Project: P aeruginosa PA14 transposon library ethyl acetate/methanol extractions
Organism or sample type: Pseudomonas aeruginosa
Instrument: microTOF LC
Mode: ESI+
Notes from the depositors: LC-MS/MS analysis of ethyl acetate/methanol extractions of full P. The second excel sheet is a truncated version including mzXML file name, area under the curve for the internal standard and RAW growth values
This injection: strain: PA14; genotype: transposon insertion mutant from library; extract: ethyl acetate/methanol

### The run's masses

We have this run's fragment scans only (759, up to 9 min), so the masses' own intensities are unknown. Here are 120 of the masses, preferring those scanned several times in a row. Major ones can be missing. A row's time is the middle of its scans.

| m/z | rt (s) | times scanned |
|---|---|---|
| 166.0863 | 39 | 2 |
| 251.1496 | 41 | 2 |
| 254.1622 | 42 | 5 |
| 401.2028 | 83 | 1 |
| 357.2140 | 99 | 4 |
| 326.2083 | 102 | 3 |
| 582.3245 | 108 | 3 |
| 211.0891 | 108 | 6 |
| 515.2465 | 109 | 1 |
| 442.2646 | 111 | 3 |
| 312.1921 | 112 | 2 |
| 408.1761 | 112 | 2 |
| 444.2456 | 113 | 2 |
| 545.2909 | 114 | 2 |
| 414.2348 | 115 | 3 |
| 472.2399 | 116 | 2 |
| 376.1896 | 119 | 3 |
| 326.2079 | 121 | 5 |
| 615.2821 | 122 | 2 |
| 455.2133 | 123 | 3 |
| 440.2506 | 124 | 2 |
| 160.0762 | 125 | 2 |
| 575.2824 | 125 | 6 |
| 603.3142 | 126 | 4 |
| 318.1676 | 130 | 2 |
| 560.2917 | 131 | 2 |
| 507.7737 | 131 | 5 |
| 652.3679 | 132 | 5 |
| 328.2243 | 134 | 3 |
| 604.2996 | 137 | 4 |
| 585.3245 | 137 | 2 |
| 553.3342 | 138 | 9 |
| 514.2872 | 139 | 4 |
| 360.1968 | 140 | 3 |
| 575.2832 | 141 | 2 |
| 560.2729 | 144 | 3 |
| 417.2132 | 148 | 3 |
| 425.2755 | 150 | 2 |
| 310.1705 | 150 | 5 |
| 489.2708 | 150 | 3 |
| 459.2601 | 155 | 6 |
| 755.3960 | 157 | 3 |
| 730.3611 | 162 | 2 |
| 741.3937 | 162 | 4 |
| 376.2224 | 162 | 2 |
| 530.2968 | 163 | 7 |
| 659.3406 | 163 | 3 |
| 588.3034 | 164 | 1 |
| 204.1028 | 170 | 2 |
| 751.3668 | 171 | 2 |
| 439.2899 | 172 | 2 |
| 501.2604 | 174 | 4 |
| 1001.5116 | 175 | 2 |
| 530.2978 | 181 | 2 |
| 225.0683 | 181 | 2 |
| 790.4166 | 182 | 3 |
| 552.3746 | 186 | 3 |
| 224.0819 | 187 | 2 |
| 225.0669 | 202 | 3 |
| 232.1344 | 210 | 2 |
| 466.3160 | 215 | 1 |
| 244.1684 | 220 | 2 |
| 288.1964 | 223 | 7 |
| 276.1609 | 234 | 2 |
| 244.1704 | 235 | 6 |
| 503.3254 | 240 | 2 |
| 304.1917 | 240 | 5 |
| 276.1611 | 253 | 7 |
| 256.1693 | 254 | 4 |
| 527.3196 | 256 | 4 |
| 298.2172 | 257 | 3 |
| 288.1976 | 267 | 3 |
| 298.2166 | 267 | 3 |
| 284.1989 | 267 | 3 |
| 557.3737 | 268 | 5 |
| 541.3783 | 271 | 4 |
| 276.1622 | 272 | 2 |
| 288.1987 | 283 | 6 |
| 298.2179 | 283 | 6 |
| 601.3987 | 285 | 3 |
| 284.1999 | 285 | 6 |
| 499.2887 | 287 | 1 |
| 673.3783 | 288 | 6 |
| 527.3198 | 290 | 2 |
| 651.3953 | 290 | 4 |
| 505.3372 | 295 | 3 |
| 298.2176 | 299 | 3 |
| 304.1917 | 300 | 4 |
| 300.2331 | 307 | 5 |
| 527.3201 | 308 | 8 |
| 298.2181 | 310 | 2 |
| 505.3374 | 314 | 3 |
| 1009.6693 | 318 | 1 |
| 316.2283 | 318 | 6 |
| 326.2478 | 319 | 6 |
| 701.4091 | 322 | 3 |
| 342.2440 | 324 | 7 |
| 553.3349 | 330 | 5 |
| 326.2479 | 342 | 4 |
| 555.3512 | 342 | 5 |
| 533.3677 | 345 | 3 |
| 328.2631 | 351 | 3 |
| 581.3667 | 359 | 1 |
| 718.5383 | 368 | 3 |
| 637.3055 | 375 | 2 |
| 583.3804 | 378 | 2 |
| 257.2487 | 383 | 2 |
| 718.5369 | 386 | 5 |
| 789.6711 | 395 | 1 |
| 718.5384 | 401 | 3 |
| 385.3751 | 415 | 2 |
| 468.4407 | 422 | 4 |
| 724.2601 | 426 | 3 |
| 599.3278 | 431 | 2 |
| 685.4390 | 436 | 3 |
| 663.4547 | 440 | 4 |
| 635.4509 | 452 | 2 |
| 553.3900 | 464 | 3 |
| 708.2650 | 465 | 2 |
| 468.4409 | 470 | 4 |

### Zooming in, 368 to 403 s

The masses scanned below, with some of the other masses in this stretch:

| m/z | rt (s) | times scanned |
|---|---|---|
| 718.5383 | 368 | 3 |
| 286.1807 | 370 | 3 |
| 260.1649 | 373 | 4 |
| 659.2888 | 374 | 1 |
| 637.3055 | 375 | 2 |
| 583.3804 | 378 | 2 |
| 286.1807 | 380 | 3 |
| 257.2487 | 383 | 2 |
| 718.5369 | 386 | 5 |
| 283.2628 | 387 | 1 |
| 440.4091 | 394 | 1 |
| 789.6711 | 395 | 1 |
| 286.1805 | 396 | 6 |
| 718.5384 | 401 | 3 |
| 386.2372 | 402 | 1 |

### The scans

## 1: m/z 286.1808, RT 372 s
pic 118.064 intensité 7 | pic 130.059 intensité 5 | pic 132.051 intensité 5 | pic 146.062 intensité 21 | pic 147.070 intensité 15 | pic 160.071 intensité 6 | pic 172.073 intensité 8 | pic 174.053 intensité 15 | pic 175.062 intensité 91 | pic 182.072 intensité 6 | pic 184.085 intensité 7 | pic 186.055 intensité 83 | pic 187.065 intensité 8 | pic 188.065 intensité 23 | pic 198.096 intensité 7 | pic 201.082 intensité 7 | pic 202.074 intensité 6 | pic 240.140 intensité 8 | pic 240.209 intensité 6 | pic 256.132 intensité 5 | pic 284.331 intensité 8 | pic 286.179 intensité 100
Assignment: C18H24NO2+; most likely C18H23NO2 as [M+H]+. No structure assigned. Class: Quinolines and derivatives.
Fragment ions: 286.179 C18H24NO2+ (precursor); 256.132 C16H18NO2+; 240.140 C16H18NO+; 186.055 C11H8NO2+; 174.053 C10H8NO2+; 146.062 C9H8NO+; 118.064 C8H8N+

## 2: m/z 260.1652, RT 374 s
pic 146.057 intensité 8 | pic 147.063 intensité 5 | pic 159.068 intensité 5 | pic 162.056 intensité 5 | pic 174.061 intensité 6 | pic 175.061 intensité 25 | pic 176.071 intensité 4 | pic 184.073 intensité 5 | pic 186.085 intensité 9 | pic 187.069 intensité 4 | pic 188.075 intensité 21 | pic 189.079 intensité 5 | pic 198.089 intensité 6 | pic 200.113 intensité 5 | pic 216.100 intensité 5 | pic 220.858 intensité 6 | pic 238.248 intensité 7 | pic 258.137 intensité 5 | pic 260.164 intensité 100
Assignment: [M+H]+ of C16H21NO2; a weak lead is 2-heptyl-3-hydroxy-4(1H)-Quinolone, CCCCCCCc1nc2ccccc2c(O)c1O or something close to it.

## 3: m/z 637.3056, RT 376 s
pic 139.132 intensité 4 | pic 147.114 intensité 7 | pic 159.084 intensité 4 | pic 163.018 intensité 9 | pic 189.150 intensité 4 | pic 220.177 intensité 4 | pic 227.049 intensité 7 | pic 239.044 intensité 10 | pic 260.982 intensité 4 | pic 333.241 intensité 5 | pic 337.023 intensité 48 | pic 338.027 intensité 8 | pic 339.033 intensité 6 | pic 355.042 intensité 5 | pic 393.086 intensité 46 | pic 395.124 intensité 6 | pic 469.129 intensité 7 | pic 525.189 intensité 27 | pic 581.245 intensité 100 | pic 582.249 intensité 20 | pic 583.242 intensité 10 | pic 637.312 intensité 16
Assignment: Best ion formula, uncertain: C33H51O8P2+.
Fragment ions: 637.312 C33H51O8P2+ (precursor); 581.245 C29H43O8P2+; 393.086 C15H23O8P2+; 333.241 C21H33O3+; 239.044 C4H17O7P2+
Possible structures for C33H50O8P2 [M+H]+ (probability): CC(C)(C)c1ccc(OP2(=O)OCC3(CO2)COP(=O)(Oc2ccc(C(C)(C)C)cc2C(C)(C)C)OC3)c(C(C)(C)C)c1 (47%); not listed (53%)

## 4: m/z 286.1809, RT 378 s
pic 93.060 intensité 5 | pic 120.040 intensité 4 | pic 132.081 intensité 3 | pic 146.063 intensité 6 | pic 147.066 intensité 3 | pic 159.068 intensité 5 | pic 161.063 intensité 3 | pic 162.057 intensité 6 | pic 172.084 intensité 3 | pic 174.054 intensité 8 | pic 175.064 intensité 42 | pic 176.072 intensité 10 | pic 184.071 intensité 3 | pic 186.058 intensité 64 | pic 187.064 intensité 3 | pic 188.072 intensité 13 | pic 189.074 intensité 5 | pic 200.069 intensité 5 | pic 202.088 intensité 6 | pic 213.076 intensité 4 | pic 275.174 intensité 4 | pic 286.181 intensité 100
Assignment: C18H24NO2+; most likely C18H23NO2 as [M+H]+. No structure assigned.
Fragment ions: 286.181 C18H24NO2+ (precursor); 202.088 C12H12NO2+; 200.069 C12H10NO2+; 188.072 C11H10NO2+; 176.072 C10H10NO2+; 174.054 C10H8NO2+; 162.057 C9H8NO2+; 132.081 C9H10N+
Possible structures for C18H23NO2 [M+H]+ (probability): 1-hydroxy-2-(non-1-en-1-yl)quinolin-4-one, CCCCCCCC=Cc1cc(=O)c2ccccc2n1O (21%); 1-hydroxy-2-[(E)-non-2-enyl]quinolin-4-one, CCCCCCC=CCc1cc(=O)c2ccccc2n1O (6%); 3-(3-cyclohexylpropyl)-4-hydroxy-1H-quinolin-2-one, O=c1[nH]c2ccccc2c(O)c1CCCC1CCCCC1 (3%); not listed (70%)

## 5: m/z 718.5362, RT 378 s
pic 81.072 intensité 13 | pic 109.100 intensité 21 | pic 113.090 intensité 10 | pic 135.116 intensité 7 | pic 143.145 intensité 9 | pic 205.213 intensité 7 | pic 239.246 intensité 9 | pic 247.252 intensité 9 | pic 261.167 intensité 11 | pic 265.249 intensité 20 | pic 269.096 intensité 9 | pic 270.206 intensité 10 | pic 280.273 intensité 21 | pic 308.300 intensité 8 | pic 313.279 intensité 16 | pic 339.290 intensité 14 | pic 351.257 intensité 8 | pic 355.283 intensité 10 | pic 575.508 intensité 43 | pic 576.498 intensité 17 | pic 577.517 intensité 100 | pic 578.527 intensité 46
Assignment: C39H77NO8P+; most likely C39H76NO8P as [M+H]+. No structure assigned. Class: Glycerophospholipids.
Fragment ions: 578.527 C33H73NO4P+; 577.517 C37H69O4+; 576.498 C36H66NO4+; 575.508 C37H67O4+; 355.283 C21H39O4+; 339.290 C21H39O3+; 270.206 C15H28NO3+; 261.167 C13H25O5+; 143.145 C9H19O+; 135.116 C10H15+; 109.100 C8H13+; 81.072 C6H9+

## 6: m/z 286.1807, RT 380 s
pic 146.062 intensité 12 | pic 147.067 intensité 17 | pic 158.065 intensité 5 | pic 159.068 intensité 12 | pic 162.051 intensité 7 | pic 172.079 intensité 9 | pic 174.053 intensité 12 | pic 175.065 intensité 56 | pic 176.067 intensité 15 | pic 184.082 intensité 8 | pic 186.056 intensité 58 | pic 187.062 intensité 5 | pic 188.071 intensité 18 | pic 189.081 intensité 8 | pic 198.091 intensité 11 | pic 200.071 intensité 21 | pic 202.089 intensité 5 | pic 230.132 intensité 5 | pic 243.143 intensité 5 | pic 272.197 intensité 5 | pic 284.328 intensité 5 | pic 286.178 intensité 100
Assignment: Likely calcium adduct ion: CaC15H29NNa+.

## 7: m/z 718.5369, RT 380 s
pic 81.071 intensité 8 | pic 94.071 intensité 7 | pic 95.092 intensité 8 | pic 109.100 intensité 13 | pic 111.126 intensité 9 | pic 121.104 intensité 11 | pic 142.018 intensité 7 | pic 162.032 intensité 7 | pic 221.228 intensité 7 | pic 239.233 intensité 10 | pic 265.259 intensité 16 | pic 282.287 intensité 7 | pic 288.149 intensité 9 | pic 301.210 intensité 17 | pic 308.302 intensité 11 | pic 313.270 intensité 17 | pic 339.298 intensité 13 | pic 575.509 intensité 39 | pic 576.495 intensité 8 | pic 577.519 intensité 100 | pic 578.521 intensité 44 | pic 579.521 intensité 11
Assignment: Probably PE 34:1, C39H76NO8P, as [M+H]+.
Fragment ions: 577.519 C37H69O4+; 575.509 C37H67O4+; 313.270 C19H37O3+; 221.228 C16H29+; 109.100 C8H13+; 81.071 C6H9+

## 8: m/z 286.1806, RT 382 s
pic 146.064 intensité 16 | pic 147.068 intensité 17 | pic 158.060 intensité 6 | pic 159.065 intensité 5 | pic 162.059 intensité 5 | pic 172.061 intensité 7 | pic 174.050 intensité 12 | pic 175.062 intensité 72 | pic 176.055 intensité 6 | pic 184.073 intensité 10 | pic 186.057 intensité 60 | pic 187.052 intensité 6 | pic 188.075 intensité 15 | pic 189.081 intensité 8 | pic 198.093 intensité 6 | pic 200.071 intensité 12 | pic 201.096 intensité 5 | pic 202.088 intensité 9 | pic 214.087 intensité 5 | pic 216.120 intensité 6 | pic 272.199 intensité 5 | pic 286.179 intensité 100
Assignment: C18H24NO2+; most likely C18H23NO2 as [M+H]+. No structure assigned.
Fragment ions: 286.179 C18H24NO2+ (precursor); 214.087 C13H12NO2+; 202.088 C12H12NO2+; 200.071 C12H10NO2+; 198.093 C13H12NO+; 186.057 C11H8NO2+; 158.060 C10H8NO+
Possible structures for C18H23NO2 [M+H]+ (probability): 1-hydroxy-2-(non-1-en-1-yl)quinolin-4-one, CCCCCCCC=Cc1cc(=O)c2ccccc2n1O (21%); 1-hydroxy-2-[(E)-non-2-enyl]quinolin-4-one, CCCCCCC=CCc1cc(=O)c2ccccc2n1O (4%); 3-(3-cyclohexylpropyl)-4-hydroxy-1H-quinolin-2-one, O=c1[nH]c2ccccc2c(O)c1CCCC1CCCCC1 (3%); not listed (72%)

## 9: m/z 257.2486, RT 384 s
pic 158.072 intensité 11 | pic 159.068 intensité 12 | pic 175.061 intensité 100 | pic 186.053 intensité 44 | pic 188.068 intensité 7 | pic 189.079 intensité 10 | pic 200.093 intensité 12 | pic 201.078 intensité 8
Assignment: Best ion formula, uncertain: C16H33O2+. A better scan would help confirm this. Much of the strong signal is not assigned to this ion.

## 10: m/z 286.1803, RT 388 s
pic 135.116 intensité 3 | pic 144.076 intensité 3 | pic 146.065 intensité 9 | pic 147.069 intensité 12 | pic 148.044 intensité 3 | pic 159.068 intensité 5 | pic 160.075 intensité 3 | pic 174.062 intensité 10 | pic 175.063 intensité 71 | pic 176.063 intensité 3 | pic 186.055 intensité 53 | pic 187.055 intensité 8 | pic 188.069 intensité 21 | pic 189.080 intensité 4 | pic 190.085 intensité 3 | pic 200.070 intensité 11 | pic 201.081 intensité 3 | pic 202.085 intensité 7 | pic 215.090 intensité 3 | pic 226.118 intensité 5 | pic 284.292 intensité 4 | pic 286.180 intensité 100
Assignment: Likely calcium adduct ion: CaC15H29NNa+.

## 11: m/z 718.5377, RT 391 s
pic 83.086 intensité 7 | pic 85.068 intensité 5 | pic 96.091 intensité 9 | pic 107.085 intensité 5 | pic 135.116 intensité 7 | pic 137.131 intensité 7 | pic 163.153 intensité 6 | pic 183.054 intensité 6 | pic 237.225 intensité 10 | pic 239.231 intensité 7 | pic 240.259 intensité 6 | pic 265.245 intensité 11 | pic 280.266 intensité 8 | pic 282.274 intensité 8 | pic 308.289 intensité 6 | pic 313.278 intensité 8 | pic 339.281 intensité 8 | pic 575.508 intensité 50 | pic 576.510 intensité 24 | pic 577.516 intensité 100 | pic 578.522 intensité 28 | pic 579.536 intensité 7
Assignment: Best ion formula, uncertain: C39H77NO8P+. A better scan would help confirm this.
Fragment ions: 579.536 C37H71O4+; 578.522 C33H73NO4P+; 577.516 C37H69O4+; 575.508 C37H67O4+; 280.266 C18H34NO+; 137.131 C10H17+; 135.116 C10H15+; 107.085 C8H11+; 83.086 C6H11+

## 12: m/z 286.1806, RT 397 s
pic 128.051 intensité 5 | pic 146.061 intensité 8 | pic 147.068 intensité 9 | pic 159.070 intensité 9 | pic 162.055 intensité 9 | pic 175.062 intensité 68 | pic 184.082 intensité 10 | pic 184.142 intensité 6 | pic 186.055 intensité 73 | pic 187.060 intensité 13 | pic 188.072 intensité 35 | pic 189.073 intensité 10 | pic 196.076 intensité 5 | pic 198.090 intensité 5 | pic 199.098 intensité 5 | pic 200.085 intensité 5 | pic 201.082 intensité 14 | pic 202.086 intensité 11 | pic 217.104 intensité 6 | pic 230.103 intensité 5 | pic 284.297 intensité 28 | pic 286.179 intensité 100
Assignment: C18H24NO2+; most likely C18H23NO2 as [M+H]+. No structure assigned.
Fragment ions: 286.179 C18H24NO2+ (precursor); 202.086 C12H12NO2+; 198.090 C13H12NO+; 188.072 C11H10NO2+; 186.055 C11H8NO2+; 162.055 C9H8NO2+; 146.061 C9H8NO+; 128.051 C9H6N+
Possible structures for C18H23NO2 [M+H]+ (probability): 1-hydroxy-2-(non-1-en-1-yl)quinolin-4-one, CCCCCCCC=Cc1cc(=O)c2ccccc2n1O (21%); 1-hydroxy-2-[(E)-non-2-enyl]quinolin-4-one, CCCCCCC=CCc1cc(=O)c2ccccc2n1O (3%); not listed (76%)

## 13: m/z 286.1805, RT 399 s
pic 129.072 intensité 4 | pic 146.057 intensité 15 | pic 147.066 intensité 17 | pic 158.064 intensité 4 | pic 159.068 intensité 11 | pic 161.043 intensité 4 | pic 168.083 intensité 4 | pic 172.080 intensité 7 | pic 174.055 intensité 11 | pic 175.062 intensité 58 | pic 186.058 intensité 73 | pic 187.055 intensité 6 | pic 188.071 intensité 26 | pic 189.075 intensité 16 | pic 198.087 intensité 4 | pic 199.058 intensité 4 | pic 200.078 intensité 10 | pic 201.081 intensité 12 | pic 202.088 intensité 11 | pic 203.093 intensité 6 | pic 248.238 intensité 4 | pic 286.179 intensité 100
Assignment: Likely calcium adduct ion: CaC15H29NNa+.

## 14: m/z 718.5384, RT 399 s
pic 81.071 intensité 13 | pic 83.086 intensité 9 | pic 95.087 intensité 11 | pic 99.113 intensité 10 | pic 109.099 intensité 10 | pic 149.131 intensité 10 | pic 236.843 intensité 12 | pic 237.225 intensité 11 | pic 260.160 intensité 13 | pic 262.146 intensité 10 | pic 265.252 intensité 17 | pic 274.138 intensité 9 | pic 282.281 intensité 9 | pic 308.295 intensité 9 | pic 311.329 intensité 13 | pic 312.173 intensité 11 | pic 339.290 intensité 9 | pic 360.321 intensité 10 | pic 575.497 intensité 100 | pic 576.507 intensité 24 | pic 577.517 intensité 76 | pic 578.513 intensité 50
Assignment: Probably PE 34:1, C39H76NO8P, as [M+H]+.
Fragment ions: 578.513 C36H68NO4+; 577.517 C37H69O4+; 576.507 C33H71NO4P+; 339.290 C21H39O3+; 311.329 C21H43O+; 308.295 C20H38NO+; 282.281 C18H36NO+; 265.252 C18H33O+; 262.146 C15H20NO3+; 149.131 C11H17+; 109.099 C8H13+; 95.087 C7H11+; 83.086 C6H11+; 81.071 C6H9+

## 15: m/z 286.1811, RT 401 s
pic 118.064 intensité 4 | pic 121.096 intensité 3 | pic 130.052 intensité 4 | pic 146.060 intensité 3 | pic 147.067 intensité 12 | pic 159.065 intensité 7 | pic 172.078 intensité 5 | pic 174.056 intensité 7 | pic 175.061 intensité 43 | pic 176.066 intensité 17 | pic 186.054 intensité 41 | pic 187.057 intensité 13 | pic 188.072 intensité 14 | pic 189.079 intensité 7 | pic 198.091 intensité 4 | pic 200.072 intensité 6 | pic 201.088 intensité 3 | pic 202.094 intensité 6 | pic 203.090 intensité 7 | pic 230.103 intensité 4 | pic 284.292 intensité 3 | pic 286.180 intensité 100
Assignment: C18H24NO2+; most likely C18H23NO2 as [M+H]+. No structure assigned.

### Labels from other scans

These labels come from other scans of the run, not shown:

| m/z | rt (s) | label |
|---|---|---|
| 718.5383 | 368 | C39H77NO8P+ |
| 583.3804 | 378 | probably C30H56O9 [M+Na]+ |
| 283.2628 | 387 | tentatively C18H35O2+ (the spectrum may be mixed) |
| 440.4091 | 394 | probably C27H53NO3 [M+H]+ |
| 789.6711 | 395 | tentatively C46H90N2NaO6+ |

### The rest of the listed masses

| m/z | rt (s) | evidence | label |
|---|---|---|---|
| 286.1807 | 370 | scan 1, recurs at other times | probably C18H23NO2 [M+H]+ (perhaps background, or a peak's tail) |
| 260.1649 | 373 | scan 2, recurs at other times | tentatively 2-heptyl-3-hydroxy-4(1H)-Quinolone or an isomer, C16H21NO2 [M+H]+ (perhaps background, or a peak's tail) |
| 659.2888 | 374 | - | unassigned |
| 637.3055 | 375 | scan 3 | tentatively C33H51O8P2+ |
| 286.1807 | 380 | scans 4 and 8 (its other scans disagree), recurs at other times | probably C18H23NO2 [M+H]+ (perhaps background, or a peak's tail) |
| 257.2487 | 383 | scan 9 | tentatively C16H33O2+ (the spectrum may be mixed) |
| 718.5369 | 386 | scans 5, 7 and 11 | likely PE 34:1, C39H76NO8P [M+H]+ |
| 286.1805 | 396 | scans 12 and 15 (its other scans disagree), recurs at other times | probably C18H23NO2 [M+H]+ (perhaps background, or a peak's tail) |
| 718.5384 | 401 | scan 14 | likely PE 34:1, C39H76NO8P [M+H]+ |
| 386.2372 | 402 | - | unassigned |